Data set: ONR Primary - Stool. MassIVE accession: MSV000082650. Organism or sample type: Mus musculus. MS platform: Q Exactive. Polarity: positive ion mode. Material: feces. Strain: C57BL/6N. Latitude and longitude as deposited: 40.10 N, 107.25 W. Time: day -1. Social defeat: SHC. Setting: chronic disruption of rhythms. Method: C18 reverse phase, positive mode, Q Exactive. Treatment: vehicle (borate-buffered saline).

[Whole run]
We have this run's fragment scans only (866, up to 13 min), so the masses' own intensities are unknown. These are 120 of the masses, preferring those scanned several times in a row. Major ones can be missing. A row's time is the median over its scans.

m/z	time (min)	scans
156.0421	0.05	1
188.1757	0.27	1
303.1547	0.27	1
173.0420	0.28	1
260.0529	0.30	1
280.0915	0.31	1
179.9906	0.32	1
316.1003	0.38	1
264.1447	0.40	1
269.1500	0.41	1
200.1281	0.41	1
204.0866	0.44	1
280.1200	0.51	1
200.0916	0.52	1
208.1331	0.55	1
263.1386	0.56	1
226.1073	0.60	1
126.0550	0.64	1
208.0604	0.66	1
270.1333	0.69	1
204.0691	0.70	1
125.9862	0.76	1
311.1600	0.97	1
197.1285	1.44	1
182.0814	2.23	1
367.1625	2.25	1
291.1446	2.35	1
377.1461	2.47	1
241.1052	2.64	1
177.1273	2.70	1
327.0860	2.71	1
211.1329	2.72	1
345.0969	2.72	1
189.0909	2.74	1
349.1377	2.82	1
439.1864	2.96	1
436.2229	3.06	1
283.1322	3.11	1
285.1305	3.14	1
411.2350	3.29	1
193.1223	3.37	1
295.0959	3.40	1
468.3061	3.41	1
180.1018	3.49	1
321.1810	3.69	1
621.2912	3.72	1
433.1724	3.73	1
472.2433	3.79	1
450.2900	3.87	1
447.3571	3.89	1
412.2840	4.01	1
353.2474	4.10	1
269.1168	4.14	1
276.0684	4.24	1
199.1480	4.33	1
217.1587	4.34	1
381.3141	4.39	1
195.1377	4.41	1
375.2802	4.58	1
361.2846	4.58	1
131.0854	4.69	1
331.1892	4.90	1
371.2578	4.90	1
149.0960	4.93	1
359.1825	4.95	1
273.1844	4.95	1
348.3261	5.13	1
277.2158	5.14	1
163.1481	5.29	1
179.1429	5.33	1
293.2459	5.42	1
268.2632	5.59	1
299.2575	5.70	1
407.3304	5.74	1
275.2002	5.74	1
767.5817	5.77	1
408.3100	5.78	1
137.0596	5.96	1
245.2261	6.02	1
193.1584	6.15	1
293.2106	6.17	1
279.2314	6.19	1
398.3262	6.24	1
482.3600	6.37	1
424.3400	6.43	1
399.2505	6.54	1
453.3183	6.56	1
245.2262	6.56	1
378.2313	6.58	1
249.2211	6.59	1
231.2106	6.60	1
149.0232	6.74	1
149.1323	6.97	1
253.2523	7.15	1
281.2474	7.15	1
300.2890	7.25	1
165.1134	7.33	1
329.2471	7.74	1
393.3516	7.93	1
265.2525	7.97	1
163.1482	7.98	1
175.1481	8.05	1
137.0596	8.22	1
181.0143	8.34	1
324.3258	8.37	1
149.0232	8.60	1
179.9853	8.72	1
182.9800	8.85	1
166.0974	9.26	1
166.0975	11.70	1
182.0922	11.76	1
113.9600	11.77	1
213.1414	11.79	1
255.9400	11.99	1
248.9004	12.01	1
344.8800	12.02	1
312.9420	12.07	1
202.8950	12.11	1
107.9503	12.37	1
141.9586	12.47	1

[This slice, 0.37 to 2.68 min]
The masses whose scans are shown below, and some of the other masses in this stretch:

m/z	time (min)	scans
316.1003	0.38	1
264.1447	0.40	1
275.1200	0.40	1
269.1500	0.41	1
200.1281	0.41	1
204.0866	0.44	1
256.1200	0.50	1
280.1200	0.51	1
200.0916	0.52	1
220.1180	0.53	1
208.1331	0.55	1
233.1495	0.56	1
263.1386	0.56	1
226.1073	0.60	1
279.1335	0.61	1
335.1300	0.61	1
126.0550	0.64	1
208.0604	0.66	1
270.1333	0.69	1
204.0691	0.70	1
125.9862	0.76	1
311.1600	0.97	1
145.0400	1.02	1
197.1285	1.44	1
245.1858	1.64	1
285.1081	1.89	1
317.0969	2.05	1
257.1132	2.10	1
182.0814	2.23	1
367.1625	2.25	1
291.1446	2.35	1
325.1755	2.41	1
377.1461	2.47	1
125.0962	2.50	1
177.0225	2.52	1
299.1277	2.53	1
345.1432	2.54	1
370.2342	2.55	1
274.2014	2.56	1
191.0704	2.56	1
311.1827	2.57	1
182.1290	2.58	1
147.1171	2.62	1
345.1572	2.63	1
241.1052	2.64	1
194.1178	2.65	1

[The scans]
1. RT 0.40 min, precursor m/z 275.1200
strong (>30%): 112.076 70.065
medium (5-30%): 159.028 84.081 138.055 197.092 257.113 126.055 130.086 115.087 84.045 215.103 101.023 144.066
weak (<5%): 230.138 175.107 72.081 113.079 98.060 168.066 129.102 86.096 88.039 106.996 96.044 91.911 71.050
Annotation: Low-mass fragments fit 130.086 C6H12NO2+, 115.087 C5H11N2O+, 112.076 C6H10NO+, 84.081 C5H10N+, 84.045 C4H6NO+, 70.065 C4H8N+. Formula candidates: C15H19N2OS+ 0.17. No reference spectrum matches.

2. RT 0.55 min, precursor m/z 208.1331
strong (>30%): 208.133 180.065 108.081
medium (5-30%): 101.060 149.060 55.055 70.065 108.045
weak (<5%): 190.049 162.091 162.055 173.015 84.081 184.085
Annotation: Composition C12H18NO2+; not identified further. Estimated probability 1.00.
Peak assignments: 55.055: C4H7+; 70.065: C4H8N+; 84.081: C5H10N+; 101.060: C5H9O2+; 108.045: C6H6NO+; 108.081: C7H10N+; 149.060: C9H9O2+ (loss of C3H9N); 162.091: C10H12NO+ (loss of C2H6O); 208.133: C12H18NO2+ precursor

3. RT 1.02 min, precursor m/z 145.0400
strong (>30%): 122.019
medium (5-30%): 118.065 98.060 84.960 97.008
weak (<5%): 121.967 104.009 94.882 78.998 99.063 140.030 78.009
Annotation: Formula: undetermined. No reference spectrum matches.

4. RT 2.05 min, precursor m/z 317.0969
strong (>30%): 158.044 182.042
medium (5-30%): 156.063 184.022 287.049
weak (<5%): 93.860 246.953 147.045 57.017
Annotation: Ion C11H14N6NaO4+, likely [M+Na]+ of C11H14N6O4; structure open. Estimated probability 0.83.
Peak assignments: 156.063: C5H11NNaO3+; 182.042: C6H9NNaO4+

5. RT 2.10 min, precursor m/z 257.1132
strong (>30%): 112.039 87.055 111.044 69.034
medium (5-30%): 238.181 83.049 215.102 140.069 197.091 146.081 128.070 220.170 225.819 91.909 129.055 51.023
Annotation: Best ion formula, uncertain: C11H17N2O5+. Estimated probability 0.77.
Peak assignments: 51.023: C4H3+; 69.034: C4H5O+; 83.049: C5H7O+; 87.055: C3H7N2O+; 111.044: C6H7O2+; 112.039: C5H6NO2+; 128.070: C6H10NO2+; 129.055: C6H9O3+; 146.081: C6H12NO3+; 197.091: C9H13N2O3+ (loss of C2H4O2); 215.102: C9H15N2O4+ (loss of C2H2O)

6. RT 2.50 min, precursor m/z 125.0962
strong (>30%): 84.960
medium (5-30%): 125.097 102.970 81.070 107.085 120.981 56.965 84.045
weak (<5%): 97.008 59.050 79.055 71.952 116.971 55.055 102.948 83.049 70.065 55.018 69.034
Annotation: Ion C8H13O+, likely [M+H]+ of C8H12O; structure open. Much of the strong signal is not assigned to this ion.

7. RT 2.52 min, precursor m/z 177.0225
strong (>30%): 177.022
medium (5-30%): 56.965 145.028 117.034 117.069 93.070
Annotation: Formula: undetermined. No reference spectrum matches.

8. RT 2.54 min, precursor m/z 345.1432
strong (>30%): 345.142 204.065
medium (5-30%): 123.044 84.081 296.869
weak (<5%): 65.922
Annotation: Best ion formula, uncertain: C16H22N2NaO5+. A better scan would help confirm this. Estimated probability 0.65.
Peak assignments: 84.081: C5H10N+; 123.044: C7H7O2+; 204.065: C11H10NO3+; 345.142: C16H22N2NaO5+ precursor

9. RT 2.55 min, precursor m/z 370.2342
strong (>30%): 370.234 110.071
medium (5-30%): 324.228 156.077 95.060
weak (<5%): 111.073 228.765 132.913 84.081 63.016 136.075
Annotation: Best ion formula, uncertain: C18H32N3O5+. Estimated probability 0.84. Class: Carboxylic acids and derivatives.
Peak assignments: 95.060: C5H7N2+; 110.071: C5H8N3+; 156.077: C6H10N3O2+; 324.228: C17H30N3O3+ (loss of CH2O2); 370.234: C18H32N3O5+ precursor

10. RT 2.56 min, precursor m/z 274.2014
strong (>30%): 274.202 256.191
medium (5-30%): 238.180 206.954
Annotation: Ion C14H28NO4+, likely [M+H]+ of C14H27NO4; structure open. Estimated probability 0.72.
Peak assignments: 238.180: C14H24NO2+ (loss of 2 H2O); 256.191: C14H26NO3+ (loss of H2O); 274.202: C14H28NO4+ precursor

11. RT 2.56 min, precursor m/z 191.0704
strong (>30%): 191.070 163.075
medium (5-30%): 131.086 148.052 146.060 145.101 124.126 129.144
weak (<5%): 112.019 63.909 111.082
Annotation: Ion C11H11O3+, likely [M+H]+ of C11H10O3; structure open. A better scan would help confirm this. Estimated probability 0.76.
Possible structures for C11H10O3 [M+H]+ (probability): 7-methoxy-3-methyl-1-benzofuran-5-carbaldehyde, COc1cc(C=O)cc2c(C)coc12: 0.10; 7-methoxy-3-methyl-1-benzofuran-2-carbaldehyde, COc1cccc2c(C)c(C=O)oc12: 0.04; 5-methoxy-6-methylindene-1,3-dione, COc1cc2c(cc1C)C(=O)CC2=O: 0.03; none of these: 0.83
Peak assignments: 148.052: C9H8O2+•; 163.075: C10H11O2+ (loss of CO); 191.070: C11H11O3+ precursor

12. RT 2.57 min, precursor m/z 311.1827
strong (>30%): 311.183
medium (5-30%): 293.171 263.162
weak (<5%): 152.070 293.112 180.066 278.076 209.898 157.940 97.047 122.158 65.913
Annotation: Best ion formula, uncertain: C15H28NaO5+. Estimated probability 0.74.
Peak assignments: 263.162: C14H24NaO3+ (loss of CH4O2); 293.171: C15H26NaO4+ (loss of H2O); 311.183: C15H28NaO5+ precursor

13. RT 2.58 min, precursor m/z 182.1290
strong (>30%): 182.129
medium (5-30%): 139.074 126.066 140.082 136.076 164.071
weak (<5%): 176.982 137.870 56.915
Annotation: Best ion formula, uncertain: C9H16N3O+. Estimated probability 0.58.
Peak assignments: 126.066: C5H8N3O+ (loss of C4H8); 136.076: C8H10NO+ (loss of CH6N2); 139.074: C6H9N3O+•; 140.082: C6H10N3O+ (loss of C3H6); 182.129: C9H16N3O+ precursor

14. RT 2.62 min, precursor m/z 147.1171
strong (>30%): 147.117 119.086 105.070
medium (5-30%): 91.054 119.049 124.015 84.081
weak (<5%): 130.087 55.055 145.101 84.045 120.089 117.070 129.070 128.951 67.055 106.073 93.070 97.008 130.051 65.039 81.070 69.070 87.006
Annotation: Mass differences fit C2H4 to 119.086, C3H6 to 105.070, C4H8 to 91.054. Low-mass fragments fit 145.101 C11H13+, 119.086 C9H11+, 105.070 C8H9+, 91.054 C7H7+, 55.055 C4H7+. Formula: undetermined. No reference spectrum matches.

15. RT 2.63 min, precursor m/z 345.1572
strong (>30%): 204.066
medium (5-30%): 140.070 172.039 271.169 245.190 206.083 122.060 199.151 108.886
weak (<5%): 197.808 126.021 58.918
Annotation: Low-mass fragments fit 140.070 C7H10NO2+, 122.060 C7H8NO+. Formula: undetermined. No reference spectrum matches.

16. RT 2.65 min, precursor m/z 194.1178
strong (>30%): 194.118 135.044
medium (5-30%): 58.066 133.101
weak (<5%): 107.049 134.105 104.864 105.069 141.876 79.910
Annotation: Tentatively (4-carboxyphenyl)methyl-trimethylazanium, C[N+](C)(C)Cc1ccc(C(=O)O)cc1 (C11H16NO2, [M]+). Estimated probability 0.57.
Possible structures for C11H16NO2 [M]+ (probability): (4-carboxyphenyl)methyl-trimethylazanium, C[N+](C)(C)Cc1ccc(C(=O)O)cc1: 0.57; (3-carboxyphenyl)methyl-trimethylazanium, C[N+](C)(C)Cc1cccc(C(=O)O)c1: 0.06; none of these: 0.37
Peak assignments: 58.066: C3H8N+; 133.101: C10H13+ (loss of CH3NO2); 135.044: C8H7O2+ (loss of C3H9N); 194.118: C11H16NO2+ precursor

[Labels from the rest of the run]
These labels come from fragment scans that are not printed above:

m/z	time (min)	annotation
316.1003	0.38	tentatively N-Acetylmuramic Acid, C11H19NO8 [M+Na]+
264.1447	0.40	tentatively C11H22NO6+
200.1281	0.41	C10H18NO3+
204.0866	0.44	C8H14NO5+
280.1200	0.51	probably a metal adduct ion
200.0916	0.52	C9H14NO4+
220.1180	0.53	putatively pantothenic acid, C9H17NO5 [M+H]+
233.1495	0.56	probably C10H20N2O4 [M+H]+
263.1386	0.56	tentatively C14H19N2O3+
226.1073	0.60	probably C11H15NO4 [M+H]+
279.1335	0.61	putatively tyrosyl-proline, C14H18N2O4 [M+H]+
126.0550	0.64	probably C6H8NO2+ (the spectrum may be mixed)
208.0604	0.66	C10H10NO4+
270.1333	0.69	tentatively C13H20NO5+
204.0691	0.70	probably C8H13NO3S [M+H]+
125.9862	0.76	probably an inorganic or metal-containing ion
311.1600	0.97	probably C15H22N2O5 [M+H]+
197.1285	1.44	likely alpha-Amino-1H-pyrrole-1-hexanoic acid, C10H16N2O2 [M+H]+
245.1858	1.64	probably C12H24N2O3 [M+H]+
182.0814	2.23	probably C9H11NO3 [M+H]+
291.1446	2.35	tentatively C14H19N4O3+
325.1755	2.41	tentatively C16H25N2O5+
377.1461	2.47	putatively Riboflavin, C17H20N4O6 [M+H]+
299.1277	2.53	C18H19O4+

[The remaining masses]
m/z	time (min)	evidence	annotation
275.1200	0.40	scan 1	no label
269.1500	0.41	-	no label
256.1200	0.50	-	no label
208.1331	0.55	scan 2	C12H18NO2+
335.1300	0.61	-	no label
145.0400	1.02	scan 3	no label
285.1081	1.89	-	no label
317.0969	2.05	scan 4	probably C11H14N6O4 [M+Na]+
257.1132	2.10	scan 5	tentatively C11H17N2O5+
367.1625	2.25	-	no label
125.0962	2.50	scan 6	probably C8H12O [M+H]+ (the spectrum may be mixed)
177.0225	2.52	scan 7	no label
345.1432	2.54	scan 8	tentatively C16H22N2NaO5+
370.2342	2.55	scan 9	tentatively C18H32N3O5+
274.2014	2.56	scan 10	probably C14H27NO4 [M+H]+
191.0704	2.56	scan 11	probably C11H10O3 [M+H]+
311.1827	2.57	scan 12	tentatively C15H28NaO5+
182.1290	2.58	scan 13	tentatively C9H16N3O+
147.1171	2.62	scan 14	no label
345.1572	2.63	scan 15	no label
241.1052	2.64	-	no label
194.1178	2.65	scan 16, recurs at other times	tentatively (4-carboxyphenyl)methyl-trimethylazanium, C11H16NO2 [M]+, usually a lab contaminant (perhaps background, or a peak's tail)